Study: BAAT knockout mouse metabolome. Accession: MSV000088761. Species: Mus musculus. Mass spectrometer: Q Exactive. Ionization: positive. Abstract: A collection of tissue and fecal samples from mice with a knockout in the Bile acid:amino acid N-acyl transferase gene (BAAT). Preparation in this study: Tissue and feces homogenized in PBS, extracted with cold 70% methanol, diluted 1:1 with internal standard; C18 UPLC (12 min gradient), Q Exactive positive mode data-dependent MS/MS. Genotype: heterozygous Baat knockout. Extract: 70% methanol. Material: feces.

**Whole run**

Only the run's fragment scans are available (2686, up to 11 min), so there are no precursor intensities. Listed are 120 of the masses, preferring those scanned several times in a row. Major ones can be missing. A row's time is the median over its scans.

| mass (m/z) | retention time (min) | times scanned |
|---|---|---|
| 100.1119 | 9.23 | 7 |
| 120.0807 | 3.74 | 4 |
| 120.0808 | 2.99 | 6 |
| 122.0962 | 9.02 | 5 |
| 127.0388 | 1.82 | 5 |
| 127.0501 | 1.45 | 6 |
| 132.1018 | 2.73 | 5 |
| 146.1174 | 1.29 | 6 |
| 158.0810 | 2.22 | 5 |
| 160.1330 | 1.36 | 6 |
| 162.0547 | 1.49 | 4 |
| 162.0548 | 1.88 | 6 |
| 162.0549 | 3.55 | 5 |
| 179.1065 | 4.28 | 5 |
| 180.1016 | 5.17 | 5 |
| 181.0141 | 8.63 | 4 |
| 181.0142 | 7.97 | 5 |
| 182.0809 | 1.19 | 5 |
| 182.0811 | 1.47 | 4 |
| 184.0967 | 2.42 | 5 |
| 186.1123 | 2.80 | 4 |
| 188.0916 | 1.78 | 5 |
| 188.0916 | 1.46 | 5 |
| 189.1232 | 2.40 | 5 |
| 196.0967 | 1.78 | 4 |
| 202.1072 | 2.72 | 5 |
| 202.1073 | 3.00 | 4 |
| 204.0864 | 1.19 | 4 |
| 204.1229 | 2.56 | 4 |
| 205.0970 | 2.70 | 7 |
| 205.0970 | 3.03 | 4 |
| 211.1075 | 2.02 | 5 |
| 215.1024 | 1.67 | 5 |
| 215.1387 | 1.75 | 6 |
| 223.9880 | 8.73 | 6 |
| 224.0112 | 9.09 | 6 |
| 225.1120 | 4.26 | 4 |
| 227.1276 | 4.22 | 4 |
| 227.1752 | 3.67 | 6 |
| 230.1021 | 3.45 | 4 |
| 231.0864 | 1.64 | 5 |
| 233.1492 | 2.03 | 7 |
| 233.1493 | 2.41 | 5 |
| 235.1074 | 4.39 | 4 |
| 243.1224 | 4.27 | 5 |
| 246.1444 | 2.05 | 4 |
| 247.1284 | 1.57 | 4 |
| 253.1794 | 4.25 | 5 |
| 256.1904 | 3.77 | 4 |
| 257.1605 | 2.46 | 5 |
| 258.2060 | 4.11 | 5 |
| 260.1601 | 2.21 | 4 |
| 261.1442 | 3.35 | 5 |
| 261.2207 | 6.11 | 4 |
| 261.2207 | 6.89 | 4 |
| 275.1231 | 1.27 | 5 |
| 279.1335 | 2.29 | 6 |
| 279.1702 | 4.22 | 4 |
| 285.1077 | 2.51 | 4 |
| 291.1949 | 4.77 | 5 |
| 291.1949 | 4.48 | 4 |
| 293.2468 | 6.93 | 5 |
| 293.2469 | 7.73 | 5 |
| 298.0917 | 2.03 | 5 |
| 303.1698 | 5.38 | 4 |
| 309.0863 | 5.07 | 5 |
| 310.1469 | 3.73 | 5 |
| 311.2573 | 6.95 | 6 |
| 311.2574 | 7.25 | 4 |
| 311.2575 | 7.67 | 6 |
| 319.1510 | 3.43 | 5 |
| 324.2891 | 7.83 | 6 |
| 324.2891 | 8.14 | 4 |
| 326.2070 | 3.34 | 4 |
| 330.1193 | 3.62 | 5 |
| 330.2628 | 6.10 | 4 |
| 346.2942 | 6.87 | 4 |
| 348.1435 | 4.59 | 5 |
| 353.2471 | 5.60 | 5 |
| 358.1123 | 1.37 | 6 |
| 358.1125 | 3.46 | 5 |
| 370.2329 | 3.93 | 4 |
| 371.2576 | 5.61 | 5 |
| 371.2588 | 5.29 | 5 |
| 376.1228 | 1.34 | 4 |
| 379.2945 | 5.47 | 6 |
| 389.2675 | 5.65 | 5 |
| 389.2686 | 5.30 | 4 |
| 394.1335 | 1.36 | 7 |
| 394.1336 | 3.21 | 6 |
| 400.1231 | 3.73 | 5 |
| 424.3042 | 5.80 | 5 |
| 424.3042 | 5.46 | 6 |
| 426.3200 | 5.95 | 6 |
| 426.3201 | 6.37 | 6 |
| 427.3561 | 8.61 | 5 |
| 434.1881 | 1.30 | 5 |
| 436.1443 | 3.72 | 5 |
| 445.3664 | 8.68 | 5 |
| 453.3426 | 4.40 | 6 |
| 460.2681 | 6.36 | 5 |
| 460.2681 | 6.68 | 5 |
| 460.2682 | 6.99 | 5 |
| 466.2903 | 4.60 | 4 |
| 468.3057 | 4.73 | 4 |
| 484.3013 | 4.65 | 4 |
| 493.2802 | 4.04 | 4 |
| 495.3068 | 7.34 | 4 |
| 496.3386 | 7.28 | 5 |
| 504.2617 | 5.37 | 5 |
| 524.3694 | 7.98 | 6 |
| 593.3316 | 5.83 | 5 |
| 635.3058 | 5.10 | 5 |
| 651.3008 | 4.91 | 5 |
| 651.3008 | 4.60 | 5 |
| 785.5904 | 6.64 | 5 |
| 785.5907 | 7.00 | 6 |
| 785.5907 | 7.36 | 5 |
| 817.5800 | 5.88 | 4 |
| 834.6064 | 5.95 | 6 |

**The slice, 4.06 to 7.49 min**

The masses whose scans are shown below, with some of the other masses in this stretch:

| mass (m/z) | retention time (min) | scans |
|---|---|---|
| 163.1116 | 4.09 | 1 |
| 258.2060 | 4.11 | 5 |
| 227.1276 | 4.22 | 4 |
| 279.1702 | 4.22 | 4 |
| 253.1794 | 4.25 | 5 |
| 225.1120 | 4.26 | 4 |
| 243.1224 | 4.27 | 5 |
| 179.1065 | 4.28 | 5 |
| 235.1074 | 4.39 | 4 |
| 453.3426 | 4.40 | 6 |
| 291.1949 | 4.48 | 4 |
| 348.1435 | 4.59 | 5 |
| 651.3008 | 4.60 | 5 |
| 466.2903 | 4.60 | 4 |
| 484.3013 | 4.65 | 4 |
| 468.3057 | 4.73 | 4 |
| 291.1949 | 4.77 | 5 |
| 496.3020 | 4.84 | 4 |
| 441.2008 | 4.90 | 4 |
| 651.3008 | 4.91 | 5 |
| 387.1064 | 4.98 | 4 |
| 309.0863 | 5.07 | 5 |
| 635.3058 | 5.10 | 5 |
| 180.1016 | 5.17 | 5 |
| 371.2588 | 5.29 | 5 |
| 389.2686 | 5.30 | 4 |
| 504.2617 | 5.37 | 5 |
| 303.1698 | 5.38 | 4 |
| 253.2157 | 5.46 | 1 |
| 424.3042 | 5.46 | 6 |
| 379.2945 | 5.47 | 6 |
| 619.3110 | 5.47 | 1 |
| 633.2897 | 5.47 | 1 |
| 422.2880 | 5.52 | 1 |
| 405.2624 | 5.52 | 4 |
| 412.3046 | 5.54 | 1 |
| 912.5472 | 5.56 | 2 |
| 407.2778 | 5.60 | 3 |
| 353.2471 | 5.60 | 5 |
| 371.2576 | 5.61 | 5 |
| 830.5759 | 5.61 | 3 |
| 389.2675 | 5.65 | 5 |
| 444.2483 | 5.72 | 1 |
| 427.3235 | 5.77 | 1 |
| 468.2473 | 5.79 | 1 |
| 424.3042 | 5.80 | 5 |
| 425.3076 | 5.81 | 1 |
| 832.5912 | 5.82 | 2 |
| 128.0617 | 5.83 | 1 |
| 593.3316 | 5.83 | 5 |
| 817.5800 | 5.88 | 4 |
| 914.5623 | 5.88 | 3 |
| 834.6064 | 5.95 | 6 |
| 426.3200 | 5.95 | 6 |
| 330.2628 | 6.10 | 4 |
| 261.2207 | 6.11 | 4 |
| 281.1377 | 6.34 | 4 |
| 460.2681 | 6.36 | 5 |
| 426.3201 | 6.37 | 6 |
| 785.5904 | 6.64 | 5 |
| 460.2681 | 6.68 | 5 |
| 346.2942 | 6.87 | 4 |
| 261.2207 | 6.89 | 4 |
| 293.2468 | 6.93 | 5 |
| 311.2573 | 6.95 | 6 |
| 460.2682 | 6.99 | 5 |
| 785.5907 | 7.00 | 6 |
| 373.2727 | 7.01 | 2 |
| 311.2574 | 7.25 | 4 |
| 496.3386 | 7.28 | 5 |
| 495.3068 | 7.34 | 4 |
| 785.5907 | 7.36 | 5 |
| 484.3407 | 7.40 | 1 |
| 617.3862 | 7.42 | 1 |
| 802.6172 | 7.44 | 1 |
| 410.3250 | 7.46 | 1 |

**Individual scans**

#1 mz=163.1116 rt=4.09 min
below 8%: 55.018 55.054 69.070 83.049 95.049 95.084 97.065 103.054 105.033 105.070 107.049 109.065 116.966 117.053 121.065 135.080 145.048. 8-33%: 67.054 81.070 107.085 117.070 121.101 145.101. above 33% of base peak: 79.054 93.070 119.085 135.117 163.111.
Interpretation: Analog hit: Dihydrojasmonic Acid | CCCCCC1C(=O)CCC1CC(=O)O | [M+H-2H2O]+ | delta -14.0157 | -CH2. 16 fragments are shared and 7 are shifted. Ion formula C11H15O+. The link is tentative.
Peak assignments: 163.111: precursor; 145.101: C11H13+ loss of H2O; 135.117: C10H15+ loss of CO; 135.080: C9H11O+ loss of C2H4; 121.101: C9H13+ loss of C2H2O; 121.065: C8H9O+ loss of C3H6; 119.085: C9H11+ loss of C2H4O; 117.070: C9H9+ loss of C2H6O; 109.065: C7H9O+ loss of C4H6; 107.085: C8H11+ loss of C3H4O; 107.049: C7H7O+ loss of C4H8; 105.070: C8H9+ loss of C3H6O; 103.054: C8H7+ loss of C3H8O; 97.065: C6H9O+ loss of C5H6; 95.084: C7H11+ loss of C4H4O; 95.049: C6H7O+ loss of C5H8; 93.070: C7H9+ loss of C4H6O; 83.049: C5H7O+ loss of C6H8; 81.070: C6H9+ loss of C5H6O; 79.054: C6H7+ loss of C5H8O; 69.070: C5H9+ loss of C6H6O; 67.054: C5H7+ loss of C6H8O; 55.054: C4H7+; 55.018: C3H3O+

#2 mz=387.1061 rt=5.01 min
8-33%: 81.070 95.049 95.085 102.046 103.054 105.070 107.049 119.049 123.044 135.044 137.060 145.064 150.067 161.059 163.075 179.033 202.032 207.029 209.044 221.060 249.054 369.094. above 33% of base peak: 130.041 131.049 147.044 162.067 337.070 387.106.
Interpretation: Ion formula C20H19O8+; adduct and structure open. Estimated probability 1.00. Class: Coumarinolignans.
Peak assignments: 387.106: precursor; 337.070: C19H13O6+; 249.054: C16H9O3+; 221.060: C15H9O2+; 209.044: C10H9O5+; 207.029: C10H7O5+; 179.033: C9H7O4+; 163.075: C10H11O2+; 162.067: C10H10O2+•; 161.059: C10H9O2+; 150.067: C9H10O2+•; 147.044: C9H7O2+; 145.064: C10H9O+; 137.060: C8H9O2+; 135.044: C8H7O2+; 131.049: C9H7O+; 130.041: C9H6O+•; 123.044: C7H7O2+; 119.049: C8H7O+; 107.049: C7H7O+; 105.070: C8H9+; 103.054: C8H7+; 102.046: C8H6+•; 95.085: C7H11+; 95.049: C6H7O+; 81.070: C6H9+

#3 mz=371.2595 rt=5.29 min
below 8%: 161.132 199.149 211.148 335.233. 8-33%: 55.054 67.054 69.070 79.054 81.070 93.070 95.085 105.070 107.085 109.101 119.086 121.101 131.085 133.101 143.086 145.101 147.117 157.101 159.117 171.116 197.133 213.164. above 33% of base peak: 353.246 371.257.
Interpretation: Ion formula C24H35O3+; adduct and structure open. Estimated probability 1.00. Class: Steroids and steroid derivatives.
Peak assignments: 371.257: precursor; 353.246: C24H33O2+ loss of H2O; 213.164: C16H21+; 211.148: C16H19+; 197.133: C15H17+; 171.116: C13H15+; 161.132: C12H17+; 159.117: C12H15+; 157.101: C12H13+; 147.117: C11H15+; 145.101: C11H13+; 143.086: C11H11+; 133.101: C10H13+; 131.085: C10H11+; 121.101: C9H13+; 119.086: C9H11+; 109.101: C8H13+; 107.085: C8H11+; 105.070: C8H9+; 95.085: C7H11+; 93.070: C7H9+; 81.070: C6H9+; 79.054: C6H7+; 69.070: C5H9+; 67.054: C5H7+; 55.054: C4H7+

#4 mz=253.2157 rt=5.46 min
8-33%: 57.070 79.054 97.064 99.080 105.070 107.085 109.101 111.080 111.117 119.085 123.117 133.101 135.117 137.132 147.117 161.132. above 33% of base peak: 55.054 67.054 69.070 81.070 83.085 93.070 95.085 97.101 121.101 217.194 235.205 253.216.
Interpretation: Tentatively the lipid FA 16:1;O (C16H30O3, [M+H-H2O]+). Estimated probability 0.66.
Peak assignments: 253.216: precursor; 235.205: C16H27O+ loss of H2O; 217.194: C16H25+ loss of 2 H2O; 137.132: C10H17+; 135.117: C10H15+; 133.101: C10H13+; 123.117: C9H15+; 121.101: C9H13+; 119.085: C9H11+; 111.117: C8H15+; 111.080: C7H11O+; 109.101: C8H13+; 107.085: C8H11+; 105.070: C8H9+; 99.080: C6H11O+; 97.101: C7H13+; 97.064: C6H9O+; 95.085: C7H11+; 93.070: C7H9+; 83.085: C6H11+; 81.070: C6H9+; 79.054: C6H7+; 69.070: C5H9+; 67.054: C5H7+; 57.070: C4H9+; 55.054: C4H7+

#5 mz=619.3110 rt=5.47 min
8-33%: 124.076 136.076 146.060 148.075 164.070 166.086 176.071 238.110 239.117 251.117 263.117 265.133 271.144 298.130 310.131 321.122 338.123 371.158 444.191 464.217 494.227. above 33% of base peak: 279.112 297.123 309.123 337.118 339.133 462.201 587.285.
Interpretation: Likely formula C34H42N4O7 ([M+H]+, ion C34H43N4O7+). Estimated probability 0.90. Class: Tetrapyrroles and derivatives.
Peak assignments: 587.285: C33H39N4O6+ loss of CH4O; 494.227: C27H32N3O6+; 464.217: C26H30N3O5+; 462.201: C26H28N3O5+; 444.191: C26H26N3O4+; 371.158: C20H23N2O5+; 339.133: C19H19N2O4+; 337.118: C19H17N2O4+; 321.122: C19H17N2O3+; 310.131: C18H18N2O3+•; 309.123: C18H17N2O3+; 297.123: C17H17N2O3+; 279.112: C17H15N2O2+; 271.144: C16H19N2O2+; 265.133: C17H17N2O+; 263.117: C17H15N2O+; 251.117: C16H15N2O+; 239.117: C15H15N2O+; 176.071: C10H10NO2+; 166.086: C9H12NO2+; 164.070: C9H10NO2+; 148.075: C9H10NO+; 146.060: C9H8NO+; 136.076: C8H10NO+; 124.076: C7H10NO+
Chance of each structure for C34H42N4O7 [M+H]+: CCC1=C(C)C(Cc2[nH]c(C3c4[nH]c(CC5NC(=O)C(C)=C5CC)c(C)c4C(=O)C3C(=O)OC)c(CCC(=O)O)c2C)NC1=O (in silico): 0.13; none of these: 0.87

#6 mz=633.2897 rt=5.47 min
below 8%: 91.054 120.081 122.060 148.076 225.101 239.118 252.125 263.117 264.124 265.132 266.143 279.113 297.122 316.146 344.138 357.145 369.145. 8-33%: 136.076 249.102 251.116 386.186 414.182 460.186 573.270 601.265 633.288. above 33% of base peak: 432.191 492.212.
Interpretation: Likely formula C34H40N4O8 ([M+H]+, ion C34H41N4O8+). Estimated probability 0.78. Class: Tetrapyrroles and derivatives.
Peak assignments: 633.288: precursor; 601.265: C33H37N4O7+ loss of CH4O; 573.270: C32H37N4O6+ loss of C2H4O2; 492.212: C27H30N3O6+; 460.186: C26H26N3O5+; 432.191: C25H26N3O4+; 386.186: C24H24N3O2+; 369.145: C20H21N2O5+; 357.145: C19H21N2O5+; 344.138: C21H18N3O2+; 297.122: C17H17N2O3+; 263.117: C17H15N2O+; 251.116: C16H15N2O+; 249.102: C16H13N2O+; 239.118: C15H15N2O+; 225.101: C14H13N2O+; 148.076: C9H10NO+; 136.076: C8H10NO+; 122.060: C7H8NO+
Chance of each structure for C34H40N4O8 [M+H]+: C=CC1=C(C)C(CC2=NC(=C3c4[nH]c(CC5NC(=O)C(C)=C5CCO)c(C)c4C(=O)C3C(=O)OC)C(CCC(=O)O)C2C)NC1=O (in silico): 0.15; COC(=O)C1C(=O)c2c([nH]c(Cc3[nH]c(C=O)c(C)c3CCO)c2C)C1=C1N=C(CC2NC(=O)C(C)=C2C)C(C)C1CCC(=O)O (in silico): 0.03; none of these: 0.82

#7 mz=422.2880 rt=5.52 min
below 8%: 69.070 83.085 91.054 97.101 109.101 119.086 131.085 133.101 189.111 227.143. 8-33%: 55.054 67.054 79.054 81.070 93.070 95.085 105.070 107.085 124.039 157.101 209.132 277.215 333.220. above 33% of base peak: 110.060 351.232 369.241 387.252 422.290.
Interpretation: Ion formula probably C24H40NO5+. Estimated probability 0.87. Class: Steroids and steroid derivatives. A better scan would help confirm this.
Peak assignments: 422.290: precursor; 387.252: C24H35O4+ loss of H2O + NH3; 369.241: C24H33O3+ loss of 2 H2O + NH3; 351.232: C24H31O2+; 333.220: C24H29O+; 277.215: C18H29O2+; 227.143: C16H19O+; 209.132: C16H17+; 189.111: C9H17O4+; 157.101: C12H13+; 133.101: C10H13+; 131.085: C10H11+; 119.086: C9H11+; 109.101: C8H13+; 107.085: C8H11+; 105.070: C8H9+; 97.101: C7H13+; 95.085: C7H11+; 93.070: C7H9+; 91.054: C7H7+; 83.085: C6H11+; 81.070: C6H9+; 79.054: C6H7+; 69.070: C5H9+; 67.054: C5H7+; 55.054: C4H7+

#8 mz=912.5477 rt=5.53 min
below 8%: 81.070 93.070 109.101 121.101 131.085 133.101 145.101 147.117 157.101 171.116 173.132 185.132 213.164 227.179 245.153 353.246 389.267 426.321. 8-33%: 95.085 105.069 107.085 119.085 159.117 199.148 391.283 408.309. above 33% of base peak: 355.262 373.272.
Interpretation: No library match. No confident formula. Fragments with one fitting formula: 171.116 C13H15+, 159.117 C12H15+, 157.101 C12H13+, 147.117 C11H15+, 145.101 C11H13+, 133.101 C10H13+, 121.101 C9H13+, 119.085 C9H11+, 107.085 C8H11+, 105.069 C8H9+, 95.085 C7H11+, 93.070 C7H9+, 81.070 C6H9+.

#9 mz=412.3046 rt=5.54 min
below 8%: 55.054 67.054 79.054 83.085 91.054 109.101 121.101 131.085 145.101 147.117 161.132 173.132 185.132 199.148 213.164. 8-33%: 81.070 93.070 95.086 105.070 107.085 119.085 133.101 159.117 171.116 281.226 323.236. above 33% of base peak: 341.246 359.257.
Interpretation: [M+NH4]+ of C23H38O5; probably Norcholic acid, CC(CC(=O)O)C1CCC2C3C(O)CC4CC(O)CCC4(C)C3CC(O)C12C or a near isomer. Estimated probability 0.80. Class: Steroids and steroid derivatives.
Peak assignments: 359.257: C23H35O3+ loss of 2 H2O + NH3; 341.246: C23H33O2+; 323.236: C23H31O+; 281.226: C21H29+; 213.164: C16H21+; 199.148: C15H19+; 185.132: C14H17+; 173.132: C13H17+; 171.116: C13H15+; 161.132: C12H17+; 159.117: C12H15+; 147.117: C11H15+; 145.101: C11H13+; 133.101: C10H13+; 131.085: C10H11+; 121.101: C9H13+; 119.085: C9H11+; 109.101: C8H13+; 107.085: C8H11+; 105.070: C8H9+; 95.086: C7H11+; 93.070: C7H9+; 91.054: C7H7+; 83.085: C6H11+; 81.070: C6H9+; 79.054: C6H7+; 67.054: C5H7+; 55.054: C4H7+
Chance of each structure for C23H38O5 [M+NH4]+: Norcholic acid, CC(CC(=O)O)C1CCC2C3C(O)CC4CC(O)CCC4(C)C3CC(O)C12C: 0.14; CC(CCC(=O)O)C1CCC2C1C(O)CC1C2C(O)CC2CC(O)CCC21C: 0.06; Noravicholic acid, CC(CC(=O)O)C1C(O)CC2C3C(O)CC4CC(O)CCC4(C)C3CCC21C: 0.04; CC(CCC(=O)O)C1CCC2C3C(O)CC4CC(O)CCC4C3CC(O)C12C: 0.04; CC12CCC(O)CC1CC(O)C1C2CC(O)C2(C)C(CCCC(=O)O)CCC12: 0.04; none of these: 0.68

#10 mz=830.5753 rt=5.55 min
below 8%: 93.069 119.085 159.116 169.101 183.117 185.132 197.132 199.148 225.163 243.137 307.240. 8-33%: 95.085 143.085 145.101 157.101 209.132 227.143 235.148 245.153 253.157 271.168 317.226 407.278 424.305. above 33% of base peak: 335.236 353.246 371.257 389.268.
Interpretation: Likely 3-alpha-7-beta-12-keto, CC(CCC(=O)O)C1CCC2C3C(O)CC4CC(O)CCC4(C)C3CC(=O)C12C (C24H38O5, [2M+NH4]+). Estimated probability 0.80. Class: Steroids and steroid derivatives. Another ion of the same compound would help confirm this.
Peak assignments: 424.305: C24H42NO5+; 407.278: C24H39O5+; 389.268: C24H37O4+; 371.257: C24H35O3+; 353.246: C24H33O2+; 335.236: C24H31O+; 317.226: C24H29+; 307.240: C23H31+; 271.168: C18H23O2+; 253.157: C18H21O+; 245.153: C16H21O2+; 243.137: C16H19O2+; 235.148: C18H19+; 227.143: C16H19O+; 225.163: C17H21+; 209.132: C16H17+; 199.148: C15H19+; 197.132: C15H17+; 185.132: C14H17+; 183.117: C14H15+; 169.101: C13H13+; 159.116: C12H15+; 157.101: C12H13+; 145.101: C11H13+; 143.085: C11H11+; 119.085: C9H11+; 95.085: C7H11+; 93.069: C7H9+

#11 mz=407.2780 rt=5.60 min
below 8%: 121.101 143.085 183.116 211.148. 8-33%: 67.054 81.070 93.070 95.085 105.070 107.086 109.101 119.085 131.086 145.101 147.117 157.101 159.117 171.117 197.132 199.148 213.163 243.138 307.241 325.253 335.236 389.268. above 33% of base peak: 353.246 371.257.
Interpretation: Elutes with scan 10, and the two masses fit one molecule, C24H38O5, as [2M+NH4]+ there and [M+H]+ here. [M+H]+ of 3-alpha-7-beta-12-keto (C24H38O5); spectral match. CC(CCC(=O)O)C1CCC2C3C(O)CC4CC(O)CCC4(C)C3CC(=O)C12C. Compound class: Lipids and lipid-like molecules / Steroids and steroid derivatives.
Peak assignments: 389.268: C24H37O4+ loss of H2O; 371.257: C24H35O3+ loss of 2 H2O; 353.246: C24H33O2+ loss of 3 H2O; 335.236: C24H31O+; 325.253: C23H33O+; 307.241: C23H31+; 213.163: C16H21+; 211.148: C16H19+; 199.148: C15H19+; 197.132: C15H17+; 183.116: C14H15+; 171.117: C13H15+; 159.117: C12H15+; 157.101: C12H13+; 147.117: C11H15+; 145.101: C11H13+; 143.085: C11H11+; 131.086: C10H11+; 121.101: C9H13+; 119.085: C9H11+; 109.101: C8H13+; 107.086: C8H11+; 105.070: C8H9+; 95.085: C7H11+; 93.070: C7H9+; 81.070: C6H9+

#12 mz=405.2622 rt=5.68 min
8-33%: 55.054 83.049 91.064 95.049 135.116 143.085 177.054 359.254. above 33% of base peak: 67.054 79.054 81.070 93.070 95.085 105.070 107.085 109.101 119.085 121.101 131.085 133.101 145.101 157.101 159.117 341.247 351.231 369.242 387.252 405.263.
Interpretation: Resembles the [M+H]+ spectrum of Bufalin (CC12CCC(O)CC1CCC1C2CCC2(C)C(c3ccc(=O)oc3)CCC12O, m/z 387.2530); the precursor differs by +H2O. (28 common, 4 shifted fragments) That gives C24H37O5+. The scaffold is a hypothesis.
Peak assignments: 405.263: precursor; 387.252: C24H35O4+ loss of H2O; 369.242: C24H33O3+ loss of 2 H2O; 351.231: C24H31O2+ loss of 3 H2O; 159.117: C12H15+; 157.101: C12H13+; 145.101: C11H13+; 143.085: C11H11+; 135.116: C10H15+; 133.101: C10H13+; 131.085: C10H11+; 121.101: C9H13+; 119.085: C9H11+; 109.101: C8H13+; 107.085: C8H11+; 105.070: C8H9+; 95.085: C7H11+; 93.070: C7H9+; 81.070: C6H9+; 79.054: C6H7+; 67.054: C5H7+

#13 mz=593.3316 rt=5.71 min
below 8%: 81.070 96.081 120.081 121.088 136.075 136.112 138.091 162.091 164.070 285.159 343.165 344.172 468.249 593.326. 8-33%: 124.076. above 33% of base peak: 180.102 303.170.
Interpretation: Likely Urobilinogen, CCC1=C(C)C(Cc2[nH]c(Cc3[nH]c(CC4NC(=O)C(C)=C4CC)c(C)c3CCC(=O)O)c(CCC(=O)O)c2C)NC1=O (C33H44N4O6, [M+H]+). Estimated probability 0.71. Class: Tetrapyrroles and derivatives.
Peak assignments: 593.326: precursor; 468.249: C26H34N3O5+; 343.165: C19H23N2O4+; 303.170: C17H23N2O3+; 180.102: C10H14NO2+; 164.070: C9H10NO2+; 138.091: C8H12NO+; 124.076: C7H10NO+; 120.081: C8H10N+
Chance of each structure for C33H44N4O6 [M+H]+: Urobilinogen, CCC1=C(C)C(Cc2[nH]c(Cc3[nH]c(CC4NC(=O)C(C)=C4CC)c(C)c3CCC(=O)O)c(CCC(=O)O)c2C)NC1=O: 0.71; CCC1=C(C)C(Cc2[nH]c(Cc3[nH]c(CC4NC(=O)C(CC)=C4C)c(C)c3CCC(=O)O)c(CCC(=O)O)c2C)NC1=O: 0.06; none of these: 0.23

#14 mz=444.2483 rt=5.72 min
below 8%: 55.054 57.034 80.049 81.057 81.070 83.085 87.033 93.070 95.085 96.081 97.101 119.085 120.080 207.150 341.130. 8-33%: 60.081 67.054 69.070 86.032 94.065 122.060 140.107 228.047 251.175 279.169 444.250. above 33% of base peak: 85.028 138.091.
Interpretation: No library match. Formula candidates: C24H34N3O5+, score 0.37. Fragments with one fitting formula: 140.107 C8H14NO+, 138.091 C8H12NO+, 122.060 C7H8NO+, 95.085 C7H11+, 94.065 C6H8N+, 85.028 C4H5O2+, 81.070 C6H9+, 69.070 C5H9+, 67.054 C5H7+, 60.081 C3H10N+, 57.034 C3H5O+, 55.054 C4H7+. Possible markers: 85.028 (the acylcarnitine marker).

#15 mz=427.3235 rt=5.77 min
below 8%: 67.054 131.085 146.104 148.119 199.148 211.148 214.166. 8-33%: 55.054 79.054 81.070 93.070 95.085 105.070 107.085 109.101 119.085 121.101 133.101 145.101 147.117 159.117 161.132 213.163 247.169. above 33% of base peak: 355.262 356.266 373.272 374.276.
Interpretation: [M+NH4]+ of C24H40O5; best candidate, uncertain: cholic acid, CC(CCC(=O)O)C1CCC2C3C(O)CC4CC(O)CCC4(C)C3CC(O)C12C. Estimated probability 0.53. Class: Steroids and steroid derivatives. The selected precursor is its M+1 isotope peak.

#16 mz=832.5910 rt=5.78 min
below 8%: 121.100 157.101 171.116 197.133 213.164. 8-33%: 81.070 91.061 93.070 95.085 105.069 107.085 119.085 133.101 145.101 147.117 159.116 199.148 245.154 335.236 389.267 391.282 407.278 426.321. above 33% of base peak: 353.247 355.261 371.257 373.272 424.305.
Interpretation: Ion formula probably C48H82NO10+. Estimated probability 0.82. Class: Steroids and steroid derivatives.
Peak assignments: 426.321: C24H44NO5+; 424.305: C24H42NO5+; 407.278: C24H39O5+; 391.282: C24H39O4+; 389.267: C24H37O4+; 373.272: C24H37O3+; 371.257: C24H35O3+; 355.261: C24H35O2+; 353.247: C24H33O2+; 335.236: C24H31O+; 245.154: C16H21O2+; 213.164: C16H21+; 199.148: C15H19+; 197.133: C15H17+; 171.116: C13H15+; 159.116: C12H15+; 157.101: C12H13+; 147.117: C11H15+; 145.101: C11H13+; 133.101: C10H13+; 121.100: C9H13+; 119.085: C9H11+; 107.085: C8H11+; 105.069: C8H9+; 95.085: C7H11+; 93.070: C7H9+; 81.070: C6H9+

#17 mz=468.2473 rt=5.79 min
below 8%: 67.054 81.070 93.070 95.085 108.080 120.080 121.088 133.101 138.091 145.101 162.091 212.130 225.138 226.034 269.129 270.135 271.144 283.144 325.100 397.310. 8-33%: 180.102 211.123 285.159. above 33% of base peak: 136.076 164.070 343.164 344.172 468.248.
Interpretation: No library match. Formula candidates: C26H34N3O5+, score 0.13. Fragments with one fitting formula: 136.076 C8H10NO+, 120.080 C8H10N+. Possible markers: 136.076 (tyrosine immonium).

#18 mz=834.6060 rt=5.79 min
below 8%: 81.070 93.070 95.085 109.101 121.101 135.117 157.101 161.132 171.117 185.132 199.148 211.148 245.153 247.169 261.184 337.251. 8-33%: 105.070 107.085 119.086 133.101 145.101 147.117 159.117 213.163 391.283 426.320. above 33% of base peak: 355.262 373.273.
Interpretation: [2M+NH4]+ of C24H40O5; best candidate, uncertain: cholic acid, CC(CCC(=O)O)C1CCC2C3C(O)CC4CC(O)CCC4(C)C3CC(O)C12C. Estimated probability 0.53. Class: Steroids and steroid derivatives. Another ion of the same compound would help confirm this.
Peak assignments: 426.320: C24H44NO5+; 391.283: C24H39O4+; 373.273: C24H37O3+; 355.262: C24H35O2+; 337.251: C24H33O+; 261.184: C17H25O2+; 247.169: C16H23O2+; 245.153: C16H21O2+; 213.163: C16H21+; 211.148: C16H19+; 199.148: C15H19+; 185.132: C14H17+; 171.117: C13H15+; 161.132: C12H17+; 159.117: C12H15+; 157.101: C12H13+; 147.117: C11H15+; 145.101: C11H13+; 135.117: C10H15+; 133.101: C10H13+; 121.101: C9H13+; 119.086: C9H11+; 109.101: C8H13+; 107.085: C8H11+; 105.070: C8H9+; 95.085: C7H11+; 93.070: C7H9+; 81.070: C6H9+

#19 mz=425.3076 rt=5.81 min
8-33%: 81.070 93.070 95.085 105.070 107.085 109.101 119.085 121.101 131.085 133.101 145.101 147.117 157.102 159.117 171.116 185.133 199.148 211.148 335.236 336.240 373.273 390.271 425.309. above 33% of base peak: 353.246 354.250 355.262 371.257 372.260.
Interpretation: Ion formula C24H42NO5+; adduct and structure open. Estimated probability 0.98. Class: Steroids and steroid derivatives. The selected precursor is its M+1 isotope peak.

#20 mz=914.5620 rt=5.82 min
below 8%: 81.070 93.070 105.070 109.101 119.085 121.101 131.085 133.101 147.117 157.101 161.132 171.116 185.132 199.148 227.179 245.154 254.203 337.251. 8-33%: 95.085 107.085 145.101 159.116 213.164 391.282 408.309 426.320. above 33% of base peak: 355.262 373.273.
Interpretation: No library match. No confident formula. Fragments with one fitting formula: 159.116 C12H15+, 147.117 C11H15+, 145.101 C11H13+, 133.101 C10H13+, 119.085 C9H11+, 107.085 C8H11+, 105.070 C8H9+, 95.085 C7H11+, 81.070 C6H9+.

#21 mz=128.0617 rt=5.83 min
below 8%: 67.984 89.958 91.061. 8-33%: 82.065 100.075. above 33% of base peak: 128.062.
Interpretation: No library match. No confident formula.

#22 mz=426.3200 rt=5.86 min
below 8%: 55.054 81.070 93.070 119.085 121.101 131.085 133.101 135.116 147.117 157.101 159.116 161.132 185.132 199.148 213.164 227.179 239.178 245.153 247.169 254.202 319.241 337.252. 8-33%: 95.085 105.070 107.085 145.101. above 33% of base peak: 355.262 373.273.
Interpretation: Appears at about the same time as scan 18, and together they fit one molecule, C24H40O5, as [2M+NH4]+ there and [M+NH4]+ here. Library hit: cholic acid; C24H40O5; [M+NH4]+; CC(CCC(=O)O)C1CCC2C3C(O)CC4CC(O)CCC4(C)C3CC(O)C12C. Class: Steroids and steroid derivatives.
Peak assignments: 373.273: C24H37O3+ loss of 2 H2O + NH3; 355.262: C24H35O2+; 337.252: C24H33O+; 227.179: C17H23+; 213.164: C16H21+; 199.148: C15H19+; 185.132: C14H17+; 161.132: C12H17+; 159.116: C12H15+; 157.101: C12H13+; 147.117: C11H15+; 145.101: C11H13+; 133.101: C10H13+; 131.085: C10H11+; 121.101: C9H13+; 119.085: C9H11+; 107.085: C8H11+; 105.070: C8H9+; 95.085: C7H11+; 93.070: C7H9+; 81.070: C6H9+; 55.054: C4H7+

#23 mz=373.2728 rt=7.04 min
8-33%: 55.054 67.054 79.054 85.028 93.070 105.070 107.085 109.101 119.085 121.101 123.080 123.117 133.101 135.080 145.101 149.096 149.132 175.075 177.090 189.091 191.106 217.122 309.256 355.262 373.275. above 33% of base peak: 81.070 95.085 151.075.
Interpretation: Ion formula C24H37O3+; adduct and structure open. Estimated probability 0.99.
Peak assignments: 373.275: precursor; 355.262: C24H35O2+ loss of H2O; 309.256: C23H33+ loss of CH2O2 + H2O; 217.122: C14H17O2+; 191.106: C12H15O2+; 189.091: C12H13O2+; 177.090: C11H13O2+; 175.075: C11H11O2+; 151.075: C9H11O2+; 149.132: C11H17+; 149.096: C10H13O+; 145.101: C11H13+; 135.080: C9H11O+; 133.101: C10H13+; 123.117: C9H15+; 123.080: C8H11O+; 121.101: C9H13+; 119.085: C9H11+; 109.101: C8H13+; 107.085: C8H11+; 105.070: C8H9+; 95.085: C7H11+; 93.070: C7H9+; 85.028: C4H5O2+; 81.070: C6H9+; 79.054: C6H7+; 67.054: C5H7+; 55.054: C4H7+

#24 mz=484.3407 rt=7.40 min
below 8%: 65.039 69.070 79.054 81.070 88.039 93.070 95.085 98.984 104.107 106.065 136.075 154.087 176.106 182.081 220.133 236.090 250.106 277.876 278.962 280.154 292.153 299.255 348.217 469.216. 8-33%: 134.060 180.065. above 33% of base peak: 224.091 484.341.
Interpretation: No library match. Formula candidates: C30H46NO4+, score 0.84. Assuming C30H46NO4+: fragment formulas: 292.153 C16H22NO4+, 280.154 C15H22NO4+, 250.106 C13H16NO4+, 224.091 C11H14NO4+, 180.065 C9H10NO3+, 154.087 C8H12NO2+, 136.075 C8H10NO+, 134.060 C8H8NO+, 106.065 C7H8N+, 104.107 C5H14NO+, 95.085 C7H11+, 88.039 C3H6NO2+, 81.070 C6H9+, 69.070 C5H9+.

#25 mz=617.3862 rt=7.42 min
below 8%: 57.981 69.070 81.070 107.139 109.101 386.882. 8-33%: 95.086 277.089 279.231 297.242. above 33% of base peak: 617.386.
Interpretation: Ion formula probably C30H58NaO11+. Another ion of the same compound would help confirm this. Estimated probability 0.74.
Peak assignments: 617.386: precursor; 297.242: C18H33O3+; 279.231: C18H31O2+; 277.089: C9H18NaO8+; 109.101: C8H13+; 95.086: C7H11+; 81.070: C6H9+; 69.070: C5H9+

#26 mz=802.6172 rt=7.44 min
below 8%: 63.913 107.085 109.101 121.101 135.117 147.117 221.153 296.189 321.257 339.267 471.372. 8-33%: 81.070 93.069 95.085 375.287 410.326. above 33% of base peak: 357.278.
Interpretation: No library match. No confident formula. Fragments with one fitting formula: 147.117 C11H15+, 135.117 C10H15+, 121.101 C9H13+, 109.101 C8H13+, 107.085 C8H11+, 95.085 C7H11+, 93.069 C7H9+, 81.070 C6H9+.

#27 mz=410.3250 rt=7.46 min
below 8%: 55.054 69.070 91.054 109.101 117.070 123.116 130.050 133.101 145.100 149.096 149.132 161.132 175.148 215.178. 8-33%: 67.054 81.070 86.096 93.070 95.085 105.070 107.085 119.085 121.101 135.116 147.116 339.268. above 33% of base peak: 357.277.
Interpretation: Ion formula C24H44NO4+; adduct and structure open. Estimated probability 1.00. Class: Steroids and steroid derivatives.
Peak assignments: 357.277: C24H37O2+ loss of 2 H2O + NH3; 339.268: C24H35O+; 215.178: C16H23+; 175.148: C13H19+; 161.132: C12H17+; 149.132: C11H17+; 149.096: C10H13O+; 147.116: C11H15+; 135.116: C10H15+; 133.101: C10H13+; 123.116: C9H15+; 121.101: C9H13+; 119.085: C9H11+; 117.070: C9H9+; 109.101: C8H13+; 107.085: C8H11+; 105.070: C8H9+; 95.085: C7H11+; 93.070: C7H9+; 91.054: C7H7+; 81.070: C6H9+; 69.070: C5H9+; 67.054: C5H7+; 55.054: C4H7+

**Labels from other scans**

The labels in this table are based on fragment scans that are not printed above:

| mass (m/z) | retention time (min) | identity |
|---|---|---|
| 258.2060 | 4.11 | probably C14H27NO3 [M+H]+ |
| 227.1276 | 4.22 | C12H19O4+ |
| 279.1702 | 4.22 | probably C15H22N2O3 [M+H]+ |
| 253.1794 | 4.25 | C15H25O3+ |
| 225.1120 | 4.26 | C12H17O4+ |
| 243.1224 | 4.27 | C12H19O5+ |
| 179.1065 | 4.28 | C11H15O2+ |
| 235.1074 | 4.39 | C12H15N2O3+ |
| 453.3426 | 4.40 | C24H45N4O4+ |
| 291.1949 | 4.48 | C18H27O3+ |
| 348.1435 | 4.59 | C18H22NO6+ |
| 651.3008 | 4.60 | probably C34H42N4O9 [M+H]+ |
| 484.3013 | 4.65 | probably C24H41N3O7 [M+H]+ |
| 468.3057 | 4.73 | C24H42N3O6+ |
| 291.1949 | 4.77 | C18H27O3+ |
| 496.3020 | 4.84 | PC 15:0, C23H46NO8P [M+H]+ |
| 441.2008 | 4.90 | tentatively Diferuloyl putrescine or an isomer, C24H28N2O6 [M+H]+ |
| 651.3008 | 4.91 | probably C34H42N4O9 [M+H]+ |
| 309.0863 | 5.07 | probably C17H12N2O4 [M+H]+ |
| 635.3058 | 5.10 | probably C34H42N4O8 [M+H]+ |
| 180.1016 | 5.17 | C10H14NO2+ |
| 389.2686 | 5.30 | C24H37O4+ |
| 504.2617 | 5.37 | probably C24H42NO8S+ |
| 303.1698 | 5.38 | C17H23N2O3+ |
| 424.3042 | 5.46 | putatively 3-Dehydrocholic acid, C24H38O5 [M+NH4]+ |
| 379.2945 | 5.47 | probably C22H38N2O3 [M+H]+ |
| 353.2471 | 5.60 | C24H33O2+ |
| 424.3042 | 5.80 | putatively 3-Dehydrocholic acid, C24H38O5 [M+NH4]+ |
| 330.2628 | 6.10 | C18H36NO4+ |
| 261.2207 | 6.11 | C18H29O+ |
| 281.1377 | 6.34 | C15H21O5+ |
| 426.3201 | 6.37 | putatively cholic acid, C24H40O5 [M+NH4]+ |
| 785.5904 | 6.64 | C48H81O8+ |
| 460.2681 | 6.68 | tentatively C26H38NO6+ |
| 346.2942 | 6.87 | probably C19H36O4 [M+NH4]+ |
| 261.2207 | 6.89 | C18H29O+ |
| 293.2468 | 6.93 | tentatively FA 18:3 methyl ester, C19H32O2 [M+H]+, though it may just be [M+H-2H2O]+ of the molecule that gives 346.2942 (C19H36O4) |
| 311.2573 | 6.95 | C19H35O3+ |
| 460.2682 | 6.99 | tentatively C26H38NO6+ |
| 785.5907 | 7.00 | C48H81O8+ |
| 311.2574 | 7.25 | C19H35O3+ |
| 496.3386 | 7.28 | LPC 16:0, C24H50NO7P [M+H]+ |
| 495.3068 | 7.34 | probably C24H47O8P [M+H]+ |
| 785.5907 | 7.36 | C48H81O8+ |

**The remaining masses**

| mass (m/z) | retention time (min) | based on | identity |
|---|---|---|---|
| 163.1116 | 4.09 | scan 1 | C11H15O+ |
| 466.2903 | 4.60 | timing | probably [M+H-H2O]+ of the molecule that gives 484.3013 (C24H41N3O7) |
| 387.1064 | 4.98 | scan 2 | C20H19O8+ |
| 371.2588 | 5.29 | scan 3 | C24H35O3+ |
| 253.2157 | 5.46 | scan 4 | tentatively FA 16:1;O, C16H30O3 [M+H-H2O]+ |
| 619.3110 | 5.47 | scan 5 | probably C34H42N4O7 [M+H]+ |
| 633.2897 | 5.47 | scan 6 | probably C34H40N4O8 [M+H]+ |
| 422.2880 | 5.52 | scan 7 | tentatively C24H40NO5+ |
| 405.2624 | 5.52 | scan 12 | C24H37O5+ |
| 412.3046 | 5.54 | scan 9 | likely Norcholic acid or an isomer, C23H38O5 [M+NH4]+ |
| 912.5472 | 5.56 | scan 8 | no label |
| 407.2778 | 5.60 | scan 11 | putatively 3-alpha-7-beta-12-keto, C24H38O5 [M+H]+ |
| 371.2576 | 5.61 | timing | probably [M+H-2H2O]+ of the molecule that gives 407.2778 (putatively 3-alpha-7-beta-12-keto) |
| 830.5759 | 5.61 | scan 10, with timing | probably [2M+NH4]+ of the molecule that gives 407.2778 (putatively 3-alpha-7-beta-12-keto) |
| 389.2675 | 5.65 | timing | probably [M+H-H2O]+ of the molecule that gives 407.2778 (putatively 3-alpha-7-beta-12-keto) |
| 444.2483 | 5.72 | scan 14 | no label |
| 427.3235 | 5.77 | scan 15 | perhaps an isotope peak of C24H44NO5+ |
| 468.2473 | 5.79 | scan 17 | no label |
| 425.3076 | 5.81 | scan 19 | perhaps an isotope peak of C24H42NO5+ |
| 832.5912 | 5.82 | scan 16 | tentatively C48H82NO10+ |
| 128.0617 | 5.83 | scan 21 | no label |
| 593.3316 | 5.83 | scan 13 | likely Urobilinogen, C33H44N4O6 [M+H]+ |
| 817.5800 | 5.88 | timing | probably [2M+H]+ of the molecule that gives 426.3200 (putatively cholic acid) |
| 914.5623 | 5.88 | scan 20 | no label |
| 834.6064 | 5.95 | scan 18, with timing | probably [2M+NH4]+ of the molecule that gives 426.3200 (putatively cholic acid) |
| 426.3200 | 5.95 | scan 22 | putatively cholic acid, C24H40O5 [M+NH4]+ |
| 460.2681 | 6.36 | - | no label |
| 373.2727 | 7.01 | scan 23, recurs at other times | C24H37O3+ (perhaps background, or a peak's tail) |
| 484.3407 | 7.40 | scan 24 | no label |
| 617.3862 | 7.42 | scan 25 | tentatively C30H58NaO11+ |
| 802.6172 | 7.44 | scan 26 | no label |
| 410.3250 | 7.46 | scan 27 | C24H44NO4+ |

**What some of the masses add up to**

- At 4.65 min, 2 masses probably come from one molecule, C24H41N3O7: 484.3013 [M+H]+ and 466.2903 [M+H-H2O]+.
- At 5.60 min, 4 masses probably come from one molecule, putatively 3-alpha-7-beta-12-keto (C24H38O5): 407.2778 [M+H]+, 389.2675 [M+H-H2O]+, 371.2576 [M+H-2H2O]+ and 830.5759 [2M+NH4]+.
- At 5.95 min, 3 masses probably come from one molecule, putatively cholic acid (C24H40O5): 426.3200 [M+NH4]+, 817.5800 [2M+H]+ and 834.6064 [2M+NH4]+.